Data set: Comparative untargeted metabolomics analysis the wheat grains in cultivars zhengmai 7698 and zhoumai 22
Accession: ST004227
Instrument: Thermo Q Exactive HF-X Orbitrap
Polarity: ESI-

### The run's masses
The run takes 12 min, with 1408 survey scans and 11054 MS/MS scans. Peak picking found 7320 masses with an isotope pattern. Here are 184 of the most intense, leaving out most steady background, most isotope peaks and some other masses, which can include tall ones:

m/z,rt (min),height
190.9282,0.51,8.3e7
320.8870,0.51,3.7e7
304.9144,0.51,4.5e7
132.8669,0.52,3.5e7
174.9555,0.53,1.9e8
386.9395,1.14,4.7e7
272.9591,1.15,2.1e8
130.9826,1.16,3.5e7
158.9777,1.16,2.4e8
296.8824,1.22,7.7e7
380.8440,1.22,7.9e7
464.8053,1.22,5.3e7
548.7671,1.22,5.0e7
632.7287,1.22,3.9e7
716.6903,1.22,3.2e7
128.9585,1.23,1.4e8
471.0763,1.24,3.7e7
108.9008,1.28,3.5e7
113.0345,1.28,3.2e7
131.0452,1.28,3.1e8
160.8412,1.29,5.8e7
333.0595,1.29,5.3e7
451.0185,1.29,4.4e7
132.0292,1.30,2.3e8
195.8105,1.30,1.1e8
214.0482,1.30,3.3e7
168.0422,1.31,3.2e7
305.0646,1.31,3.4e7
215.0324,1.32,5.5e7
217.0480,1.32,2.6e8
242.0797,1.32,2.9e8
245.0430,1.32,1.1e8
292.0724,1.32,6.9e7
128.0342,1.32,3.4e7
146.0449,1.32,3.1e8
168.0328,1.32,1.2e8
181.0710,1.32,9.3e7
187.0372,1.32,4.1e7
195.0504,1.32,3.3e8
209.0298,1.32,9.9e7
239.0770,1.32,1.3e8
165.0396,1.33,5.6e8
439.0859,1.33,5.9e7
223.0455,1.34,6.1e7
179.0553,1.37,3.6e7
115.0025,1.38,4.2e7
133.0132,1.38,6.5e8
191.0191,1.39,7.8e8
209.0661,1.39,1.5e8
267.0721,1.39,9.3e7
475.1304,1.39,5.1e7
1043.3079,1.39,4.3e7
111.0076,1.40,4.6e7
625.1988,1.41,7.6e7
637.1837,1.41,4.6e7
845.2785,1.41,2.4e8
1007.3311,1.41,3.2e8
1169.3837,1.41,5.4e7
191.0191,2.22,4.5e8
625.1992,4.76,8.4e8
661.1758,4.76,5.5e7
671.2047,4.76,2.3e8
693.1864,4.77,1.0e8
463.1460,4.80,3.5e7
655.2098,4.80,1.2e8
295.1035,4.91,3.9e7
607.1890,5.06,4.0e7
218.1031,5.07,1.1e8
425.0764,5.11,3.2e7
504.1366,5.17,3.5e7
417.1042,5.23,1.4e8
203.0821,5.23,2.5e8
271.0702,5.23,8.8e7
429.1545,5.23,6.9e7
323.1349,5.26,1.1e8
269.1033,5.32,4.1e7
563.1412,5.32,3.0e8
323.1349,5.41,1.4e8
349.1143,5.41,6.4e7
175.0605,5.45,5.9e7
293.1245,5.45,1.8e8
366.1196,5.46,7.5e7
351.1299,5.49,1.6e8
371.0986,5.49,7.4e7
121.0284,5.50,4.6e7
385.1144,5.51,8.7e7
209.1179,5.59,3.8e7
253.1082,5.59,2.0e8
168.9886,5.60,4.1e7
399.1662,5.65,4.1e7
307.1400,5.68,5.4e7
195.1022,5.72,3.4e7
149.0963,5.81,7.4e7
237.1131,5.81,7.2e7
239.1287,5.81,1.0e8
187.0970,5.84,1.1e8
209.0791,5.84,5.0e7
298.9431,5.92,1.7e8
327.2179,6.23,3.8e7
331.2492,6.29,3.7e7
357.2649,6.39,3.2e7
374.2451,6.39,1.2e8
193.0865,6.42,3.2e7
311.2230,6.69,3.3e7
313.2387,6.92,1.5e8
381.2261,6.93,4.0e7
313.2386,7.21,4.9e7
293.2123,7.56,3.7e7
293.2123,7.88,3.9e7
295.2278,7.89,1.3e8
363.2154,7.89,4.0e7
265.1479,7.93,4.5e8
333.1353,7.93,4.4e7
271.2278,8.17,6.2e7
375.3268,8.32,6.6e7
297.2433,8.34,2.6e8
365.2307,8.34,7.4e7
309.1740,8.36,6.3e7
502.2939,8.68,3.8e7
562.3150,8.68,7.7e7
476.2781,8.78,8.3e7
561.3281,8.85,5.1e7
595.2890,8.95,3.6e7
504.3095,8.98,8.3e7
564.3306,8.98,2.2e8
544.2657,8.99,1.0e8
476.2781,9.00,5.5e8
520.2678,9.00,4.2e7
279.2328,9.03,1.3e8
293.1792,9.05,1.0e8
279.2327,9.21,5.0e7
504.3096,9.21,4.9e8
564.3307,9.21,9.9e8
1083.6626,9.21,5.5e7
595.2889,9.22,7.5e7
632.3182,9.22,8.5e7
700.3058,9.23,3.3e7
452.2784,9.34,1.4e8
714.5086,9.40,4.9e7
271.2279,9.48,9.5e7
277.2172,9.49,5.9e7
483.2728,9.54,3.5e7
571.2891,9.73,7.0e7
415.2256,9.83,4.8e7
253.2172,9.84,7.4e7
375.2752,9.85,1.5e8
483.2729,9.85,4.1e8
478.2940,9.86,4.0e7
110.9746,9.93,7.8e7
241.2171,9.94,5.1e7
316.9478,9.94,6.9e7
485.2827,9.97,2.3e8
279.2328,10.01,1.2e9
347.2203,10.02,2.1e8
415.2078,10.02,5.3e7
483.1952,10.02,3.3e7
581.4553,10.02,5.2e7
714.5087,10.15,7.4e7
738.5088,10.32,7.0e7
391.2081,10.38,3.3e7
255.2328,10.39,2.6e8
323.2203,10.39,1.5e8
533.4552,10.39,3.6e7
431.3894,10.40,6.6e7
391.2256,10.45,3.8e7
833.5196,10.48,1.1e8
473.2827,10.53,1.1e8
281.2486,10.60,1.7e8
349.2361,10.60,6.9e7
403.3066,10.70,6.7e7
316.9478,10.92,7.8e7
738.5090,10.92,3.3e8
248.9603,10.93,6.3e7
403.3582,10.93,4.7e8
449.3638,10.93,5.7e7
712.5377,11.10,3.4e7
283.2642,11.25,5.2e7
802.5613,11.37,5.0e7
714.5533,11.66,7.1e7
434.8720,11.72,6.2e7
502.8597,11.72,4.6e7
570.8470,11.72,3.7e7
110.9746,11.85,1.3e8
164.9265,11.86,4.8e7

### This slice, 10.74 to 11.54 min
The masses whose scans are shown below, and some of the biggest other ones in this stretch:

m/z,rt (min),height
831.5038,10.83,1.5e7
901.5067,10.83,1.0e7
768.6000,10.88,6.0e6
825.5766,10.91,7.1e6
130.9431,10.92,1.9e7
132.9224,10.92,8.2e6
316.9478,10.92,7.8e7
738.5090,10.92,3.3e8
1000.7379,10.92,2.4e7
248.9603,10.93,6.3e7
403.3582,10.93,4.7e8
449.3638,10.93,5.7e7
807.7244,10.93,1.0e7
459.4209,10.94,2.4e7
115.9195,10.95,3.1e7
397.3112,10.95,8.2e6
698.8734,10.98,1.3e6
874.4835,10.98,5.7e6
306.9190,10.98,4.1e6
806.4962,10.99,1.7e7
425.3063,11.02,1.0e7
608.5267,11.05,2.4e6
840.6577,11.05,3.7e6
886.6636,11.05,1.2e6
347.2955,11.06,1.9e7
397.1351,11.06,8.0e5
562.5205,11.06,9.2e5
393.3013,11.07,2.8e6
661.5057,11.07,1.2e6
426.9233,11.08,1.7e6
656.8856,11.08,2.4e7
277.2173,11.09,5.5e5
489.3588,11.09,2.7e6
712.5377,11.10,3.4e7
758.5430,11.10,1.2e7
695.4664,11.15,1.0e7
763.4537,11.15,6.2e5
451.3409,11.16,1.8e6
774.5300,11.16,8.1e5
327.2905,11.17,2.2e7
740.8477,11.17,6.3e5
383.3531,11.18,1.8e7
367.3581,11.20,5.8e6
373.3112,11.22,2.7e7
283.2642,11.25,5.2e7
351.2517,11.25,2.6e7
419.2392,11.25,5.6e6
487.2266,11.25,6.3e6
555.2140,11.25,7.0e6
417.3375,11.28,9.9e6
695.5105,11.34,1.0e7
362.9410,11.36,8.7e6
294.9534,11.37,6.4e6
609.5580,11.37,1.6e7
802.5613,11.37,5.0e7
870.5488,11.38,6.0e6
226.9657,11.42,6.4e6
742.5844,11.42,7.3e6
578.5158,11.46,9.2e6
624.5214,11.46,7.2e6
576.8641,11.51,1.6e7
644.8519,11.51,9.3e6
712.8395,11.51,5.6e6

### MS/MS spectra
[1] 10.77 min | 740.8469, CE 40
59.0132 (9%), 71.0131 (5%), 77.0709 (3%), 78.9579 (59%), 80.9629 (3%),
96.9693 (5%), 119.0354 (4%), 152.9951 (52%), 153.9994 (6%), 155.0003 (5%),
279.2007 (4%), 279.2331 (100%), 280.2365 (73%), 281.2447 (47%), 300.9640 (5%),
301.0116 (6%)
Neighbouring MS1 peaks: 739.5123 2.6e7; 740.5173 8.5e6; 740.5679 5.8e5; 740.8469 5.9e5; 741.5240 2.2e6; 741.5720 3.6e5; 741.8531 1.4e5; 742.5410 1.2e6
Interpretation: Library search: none. Formula: undetermined. The spectrum may be mixed.

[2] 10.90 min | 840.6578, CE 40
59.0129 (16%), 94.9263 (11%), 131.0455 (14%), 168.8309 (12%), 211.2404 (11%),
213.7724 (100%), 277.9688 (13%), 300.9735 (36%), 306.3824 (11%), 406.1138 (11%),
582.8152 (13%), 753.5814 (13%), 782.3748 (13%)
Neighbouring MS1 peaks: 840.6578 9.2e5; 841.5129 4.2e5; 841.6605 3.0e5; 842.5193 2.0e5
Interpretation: Ion formula probably C48H90NO10-. Much of the strong signal is not assigned to this ion.

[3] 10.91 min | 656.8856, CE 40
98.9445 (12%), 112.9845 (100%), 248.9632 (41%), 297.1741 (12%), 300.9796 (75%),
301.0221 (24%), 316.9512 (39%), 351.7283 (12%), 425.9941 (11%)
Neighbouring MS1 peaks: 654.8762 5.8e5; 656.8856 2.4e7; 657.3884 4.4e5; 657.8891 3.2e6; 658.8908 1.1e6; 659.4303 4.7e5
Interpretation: Reads as inorganic or metal-containing ion. This scan alone may not settle the call. Estimated probability 0.78.

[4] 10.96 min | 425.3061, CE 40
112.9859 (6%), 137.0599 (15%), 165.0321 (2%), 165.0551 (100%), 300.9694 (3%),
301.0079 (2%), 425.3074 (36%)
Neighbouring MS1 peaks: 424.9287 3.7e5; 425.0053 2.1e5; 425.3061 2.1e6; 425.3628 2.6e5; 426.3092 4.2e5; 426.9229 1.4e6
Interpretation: C28H41O3-; most likely C28H42O3 as [M-H]-. No structure assigned. Estimated probability 0.93. Class: Prenol lipids.
Peak formulas, by exact mass: m/z 137.0599 C8H9O2-; m/z 165.0551 C9H9O3-; m/z 425.3074 precursor

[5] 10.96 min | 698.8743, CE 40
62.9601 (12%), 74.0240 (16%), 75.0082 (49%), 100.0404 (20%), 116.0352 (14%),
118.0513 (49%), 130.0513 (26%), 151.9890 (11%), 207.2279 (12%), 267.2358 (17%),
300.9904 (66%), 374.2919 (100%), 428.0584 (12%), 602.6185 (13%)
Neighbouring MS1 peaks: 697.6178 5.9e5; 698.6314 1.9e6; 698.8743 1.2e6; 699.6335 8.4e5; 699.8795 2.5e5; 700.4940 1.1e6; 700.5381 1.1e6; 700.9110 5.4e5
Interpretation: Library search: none. Formula: undetermined. The spectrum may be mixed.

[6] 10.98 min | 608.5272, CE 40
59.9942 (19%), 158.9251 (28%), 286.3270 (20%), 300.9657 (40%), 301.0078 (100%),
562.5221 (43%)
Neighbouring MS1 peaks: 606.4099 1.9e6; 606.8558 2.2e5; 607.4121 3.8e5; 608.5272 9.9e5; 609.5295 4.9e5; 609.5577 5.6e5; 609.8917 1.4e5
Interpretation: Ion formula probably C37H70NO5-. Much of the strong signal is not assigned to this ion.

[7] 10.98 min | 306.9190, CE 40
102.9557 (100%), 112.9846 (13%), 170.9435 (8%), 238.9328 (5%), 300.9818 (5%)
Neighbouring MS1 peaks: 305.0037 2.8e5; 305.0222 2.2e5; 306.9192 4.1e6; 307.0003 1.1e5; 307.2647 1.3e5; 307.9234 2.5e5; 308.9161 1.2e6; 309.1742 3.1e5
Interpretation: Reads as inorganic or metal-containing ion. Estimated probability 0.80.

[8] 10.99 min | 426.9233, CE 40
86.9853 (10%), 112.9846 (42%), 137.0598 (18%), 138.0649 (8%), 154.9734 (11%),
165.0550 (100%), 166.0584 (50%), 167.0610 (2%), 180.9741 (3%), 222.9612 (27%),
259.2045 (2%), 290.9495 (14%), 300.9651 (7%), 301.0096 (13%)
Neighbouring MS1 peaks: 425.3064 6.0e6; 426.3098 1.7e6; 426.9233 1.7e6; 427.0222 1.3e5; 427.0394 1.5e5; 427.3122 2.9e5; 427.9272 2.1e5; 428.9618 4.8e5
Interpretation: Reads as inorganic or metal-containing ion. Estimated probability 0.80. The spectrum may be mixed.

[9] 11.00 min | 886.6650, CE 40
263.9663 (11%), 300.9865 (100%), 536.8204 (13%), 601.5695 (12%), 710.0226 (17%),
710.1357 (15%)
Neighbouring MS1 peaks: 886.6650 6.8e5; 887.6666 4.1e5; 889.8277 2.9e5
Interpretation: Ion formula probably C49H92NO12-. This ion alone may not settle the call.

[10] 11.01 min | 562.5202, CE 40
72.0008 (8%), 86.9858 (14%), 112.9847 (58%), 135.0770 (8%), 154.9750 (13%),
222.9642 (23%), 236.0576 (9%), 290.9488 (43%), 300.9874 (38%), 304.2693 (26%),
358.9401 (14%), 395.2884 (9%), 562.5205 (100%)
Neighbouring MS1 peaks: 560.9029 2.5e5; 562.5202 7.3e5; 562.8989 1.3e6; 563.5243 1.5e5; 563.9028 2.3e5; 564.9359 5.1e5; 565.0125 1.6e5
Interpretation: Reads as inorganic or metal-containing ion. Estimated probability 0.80. The spectrum may be mixed.

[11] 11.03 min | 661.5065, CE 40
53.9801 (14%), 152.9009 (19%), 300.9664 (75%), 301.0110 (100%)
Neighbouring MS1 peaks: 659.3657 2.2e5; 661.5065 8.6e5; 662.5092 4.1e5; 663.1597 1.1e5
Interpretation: Ion formula probably C40H69O7-. Much of the strong signal is not assigned to this ion.

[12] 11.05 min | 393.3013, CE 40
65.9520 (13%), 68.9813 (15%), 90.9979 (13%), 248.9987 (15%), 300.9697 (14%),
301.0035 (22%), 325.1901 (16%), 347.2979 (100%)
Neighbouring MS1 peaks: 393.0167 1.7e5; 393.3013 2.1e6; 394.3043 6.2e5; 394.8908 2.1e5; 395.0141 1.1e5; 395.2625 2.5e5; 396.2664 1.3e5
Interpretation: Ion formula probably C24H41O4-.

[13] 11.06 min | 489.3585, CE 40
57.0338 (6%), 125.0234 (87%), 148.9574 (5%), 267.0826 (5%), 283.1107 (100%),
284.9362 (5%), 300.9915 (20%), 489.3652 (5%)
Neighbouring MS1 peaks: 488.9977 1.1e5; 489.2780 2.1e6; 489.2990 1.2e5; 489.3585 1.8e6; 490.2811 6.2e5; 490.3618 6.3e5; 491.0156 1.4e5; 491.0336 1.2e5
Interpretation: Ion formula probably C30H49O5-. Much of the strong signal is not assigned to this ion. The spectrum may be mixed.

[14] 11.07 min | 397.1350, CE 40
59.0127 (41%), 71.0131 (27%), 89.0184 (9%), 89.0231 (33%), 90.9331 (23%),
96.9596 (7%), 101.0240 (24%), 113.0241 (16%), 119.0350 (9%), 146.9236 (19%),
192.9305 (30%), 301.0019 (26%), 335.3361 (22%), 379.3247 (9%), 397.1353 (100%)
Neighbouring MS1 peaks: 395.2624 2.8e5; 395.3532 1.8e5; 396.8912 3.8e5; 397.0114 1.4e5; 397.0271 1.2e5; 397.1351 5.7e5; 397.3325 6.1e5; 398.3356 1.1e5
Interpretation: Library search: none. Formula: undetermined. The spectrum may be mixed.

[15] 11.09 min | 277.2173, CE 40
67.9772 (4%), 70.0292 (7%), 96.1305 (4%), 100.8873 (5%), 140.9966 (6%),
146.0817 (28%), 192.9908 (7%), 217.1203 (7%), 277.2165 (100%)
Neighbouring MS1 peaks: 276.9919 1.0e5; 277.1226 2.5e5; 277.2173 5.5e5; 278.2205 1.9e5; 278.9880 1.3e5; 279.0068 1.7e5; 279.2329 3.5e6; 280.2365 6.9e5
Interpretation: Ion formula probably C18H29O2-.

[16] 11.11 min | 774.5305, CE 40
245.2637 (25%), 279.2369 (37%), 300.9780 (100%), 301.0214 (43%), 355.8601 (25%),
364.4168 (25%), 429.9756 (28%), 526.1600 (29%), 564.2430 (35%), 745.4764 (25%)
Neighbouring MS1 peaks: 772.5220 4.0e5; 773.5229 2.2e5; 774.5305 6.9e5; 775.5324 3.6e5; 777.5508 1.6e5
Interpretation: Ion formula probably C41H77NO10P-. Much of the strong signal is not assigned to this ion.

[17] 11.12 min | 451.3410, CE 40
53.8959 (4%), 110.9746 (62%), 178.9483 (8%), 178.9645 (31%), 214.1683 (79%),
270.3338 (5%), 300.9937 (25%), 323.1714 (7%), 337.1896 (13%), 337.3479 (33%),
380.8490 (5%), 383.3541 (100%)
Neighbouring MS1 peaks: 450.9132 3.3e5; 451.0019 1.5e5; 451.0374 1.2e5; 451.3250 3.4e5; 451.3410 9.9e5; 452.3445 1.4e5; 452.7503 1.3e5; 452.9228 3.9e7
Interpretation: Ion formula probably C25H48NaO5-. This ion alone may not settle the call.

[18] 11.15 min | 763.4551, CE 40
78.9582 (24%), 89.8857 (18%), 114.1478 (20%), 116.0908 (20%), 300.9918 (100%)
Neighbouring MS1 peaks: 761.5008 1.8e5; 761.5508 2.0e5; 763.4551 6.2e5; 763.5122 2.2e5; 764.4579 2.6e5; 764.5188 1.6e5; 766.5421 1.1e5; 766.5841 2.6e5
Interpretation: Ion formula probably C42H68O10P-.

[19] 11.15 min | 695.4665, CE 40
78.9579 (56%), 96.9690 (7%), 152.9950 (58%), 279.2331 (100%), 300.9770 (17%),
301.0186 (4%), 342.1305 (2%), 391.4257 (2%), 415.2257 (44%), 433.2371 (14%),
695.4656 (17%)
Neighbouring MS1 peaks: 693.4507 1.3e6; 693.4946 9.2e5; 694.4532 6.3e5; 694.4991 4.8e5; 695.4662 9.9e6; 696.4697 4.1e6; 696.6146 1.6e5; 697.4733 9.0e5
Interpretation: The ion is C39H68O8P-. This scan alone may not settle the call.

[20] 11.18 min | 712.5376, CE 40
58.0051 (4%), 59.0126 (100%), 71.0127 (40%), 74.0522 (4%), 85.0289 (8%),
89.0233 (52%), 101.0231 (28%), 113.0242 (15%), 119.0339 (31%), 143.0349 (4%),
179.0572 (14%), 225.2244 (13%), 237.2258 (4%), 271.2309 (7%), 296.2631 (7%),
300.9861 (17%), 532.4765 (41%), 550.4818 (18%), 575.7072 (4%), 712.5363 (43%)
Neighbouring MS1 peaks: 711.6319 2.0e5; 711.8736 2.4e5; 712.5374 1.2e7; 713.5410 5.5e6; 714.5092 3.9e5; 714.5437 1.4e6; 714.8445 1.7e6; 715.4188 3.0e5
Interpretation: C40H74NO9-; most likely C40H75NO9 as [M-H]-. No structure assigned. Estimated probability 0.91.
Peak formulas, by exact mass: m/z 59.0126 C2H3O2-; m/z 71.0127 C3H3O2-; m/z 85.0289 C4H5O2-; m/z 89.0233 C3H5O3-; m/z 101.0231 C4H5O3-; m/z 113.0242 C5H5O3-; m/z 119.0339 C4H7O4-; m/z 179.0572 C9H9NO3-•; m/z 550.4818 C34H64NO4- (C6H10O5 lost); m/z 712.5363 precursor

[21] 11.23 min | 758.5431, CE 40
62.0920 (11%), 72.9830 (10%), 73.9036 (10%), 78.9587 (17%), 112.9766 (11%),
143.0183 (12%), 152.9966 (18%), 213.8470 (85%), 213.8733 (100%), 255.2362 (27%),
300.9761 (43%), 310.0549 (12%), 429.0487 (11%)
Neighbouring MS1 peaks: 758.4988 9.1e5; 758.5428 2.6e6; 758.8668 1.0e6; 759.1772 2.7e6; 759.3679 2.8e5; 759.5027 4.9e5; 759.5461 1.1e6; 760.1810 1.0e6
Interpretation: Appears at about the same time as scan 20, and the two masses fit one molecule, C40H75NO9, as [M-H]- there and [M+HCOO]- here. So this ion is probably C41H76NO11-.

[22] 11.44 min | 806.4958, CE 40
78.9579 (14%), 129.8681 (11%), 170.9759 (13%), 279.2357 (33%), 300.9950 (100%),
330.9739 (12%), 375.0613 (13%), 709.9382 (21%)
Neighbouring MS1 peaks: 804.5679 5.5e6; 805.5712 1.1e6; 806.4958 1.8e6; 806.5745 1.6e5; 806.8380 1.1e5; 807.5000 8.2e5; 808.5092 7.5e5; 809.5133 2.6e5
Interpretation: Ion formula probably C44H73NO10P-. This scan alone may not settle the call.

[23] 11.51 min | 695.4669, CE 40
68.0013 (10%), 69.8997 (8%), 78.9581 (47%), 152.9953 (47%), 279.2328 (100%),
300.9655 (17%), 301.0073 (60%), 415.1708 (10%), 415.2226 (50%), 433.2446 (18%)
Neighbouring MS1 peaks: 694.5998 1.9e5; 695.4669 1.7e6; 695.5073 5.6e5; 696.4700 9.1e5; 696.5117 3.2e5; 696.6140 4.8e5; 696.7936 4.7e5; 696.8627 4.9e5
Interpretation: Lipid: PA 18:2_18:2 (C39H69O8P, [M-H]-). Chain lengths come from the fragments; sn-positions and double-bond positions are open.
Peak formulas, by exact mass: m/z 78.9581 O3P-; m/z 152.9953 C3H6O5P-; m/z 415.2226 C21H36O6P-

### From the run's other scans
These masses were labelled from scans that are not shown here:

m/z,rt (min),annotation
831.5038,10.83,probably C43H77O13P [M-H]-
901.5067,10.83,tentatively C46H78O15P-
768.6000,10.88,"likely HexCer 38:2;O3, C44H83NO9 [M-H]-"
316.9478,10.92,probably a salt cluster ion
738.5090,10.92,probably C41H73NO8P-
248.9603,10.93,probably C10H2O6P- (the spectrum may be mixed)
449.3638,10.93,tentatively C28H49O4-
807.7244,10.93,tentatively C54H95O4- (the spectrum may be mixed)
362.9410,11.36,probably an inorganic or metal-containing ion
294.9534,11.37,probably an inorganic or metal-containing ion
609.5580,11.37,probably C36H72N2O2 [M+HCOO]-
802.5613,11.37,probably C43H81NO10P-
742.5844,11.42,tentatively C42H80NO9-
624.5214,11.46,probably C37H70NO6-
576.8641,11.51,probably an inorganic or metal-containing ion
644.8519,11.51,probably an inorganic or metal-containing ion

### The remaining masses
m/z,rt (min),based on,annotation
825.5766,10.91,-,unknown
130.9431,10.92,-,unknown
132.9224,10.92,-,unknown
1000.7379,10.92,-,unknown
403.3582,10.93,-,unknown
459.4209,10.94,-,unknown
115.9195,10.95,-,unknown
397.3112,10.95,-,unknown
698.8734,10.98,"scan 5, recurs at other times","unknown (perhaps background, or a peak's tail)"
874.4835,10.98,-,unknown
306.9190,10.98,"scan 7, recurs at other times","probably an inorganic or metal-containing ion (perhaps background, or a peak's tail)"
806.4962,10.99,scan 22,tentatively C44H73NO10P-
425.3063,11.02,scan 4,probably C28H42O3 [M-H]-
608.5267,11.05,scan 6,tentatively C37H70NO5- (the spectrum may be mixed)
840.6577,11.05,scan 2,tentatively C48H90NO10- (the spectrum may be mixed)
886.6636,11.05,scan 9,tentatively C49H92NO12-
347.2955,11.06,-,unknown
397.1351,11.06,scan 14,unknown
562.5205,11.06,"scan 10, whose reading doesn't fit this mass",unknown
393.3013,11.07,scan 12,tentatively C24H41O4-
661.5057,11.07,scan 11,tentatively C40H69O7- (the spectrum may be mixed)
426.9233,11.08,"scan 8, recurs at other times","probably an inorganic or metal-containing ion (perhaps background, or a peak's tail)"
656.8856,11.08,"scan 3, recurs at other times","probably an inorganic or metal-containing ion (perhaps background, or a peak's tail)"
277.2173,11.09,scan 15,tentatively C18H29O2-
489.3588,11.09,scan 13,tentatively C30H49O5- (the spectrum may be mixed)
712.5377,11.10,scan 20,probably C40H75NO9 [M-H]-
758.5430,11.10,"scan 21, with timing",probably [M+HCOO]- of the molecule that gives 712.5377 (C40H75NO9)
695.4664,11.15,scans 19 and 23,"PA 18:2_18:2, C39H69O8P [M-H]-"
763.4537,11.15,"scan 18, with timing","tentatively C42H68O10P-, though it may just be [M-H+HCOONa]- of the molecule that gives 695.4664 (PA 18:2_18:2)"
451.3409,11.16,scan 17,tentatively C25H48NaO5-
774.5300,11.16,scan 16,tentatively C41H77NO10P- (the spectrum may be mixed)
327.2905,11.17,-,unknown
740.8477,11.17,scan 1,unknown
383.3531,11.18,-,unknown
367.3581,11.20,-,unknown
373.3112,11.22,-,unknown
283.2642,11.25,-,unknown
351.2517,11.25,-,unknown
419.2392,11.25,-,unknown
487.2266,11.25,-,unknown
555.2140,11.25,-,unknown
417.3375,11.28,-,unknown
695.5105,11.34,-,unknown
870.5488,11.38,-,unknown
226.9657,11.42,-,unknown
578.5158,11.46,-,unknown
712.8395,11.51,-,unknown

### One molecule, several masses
- At 11.10 min, 2 masses probably come from one molecule, C40H75NO9: 712.5377 [M-H]- and 758.5430 [M+HCOO]-.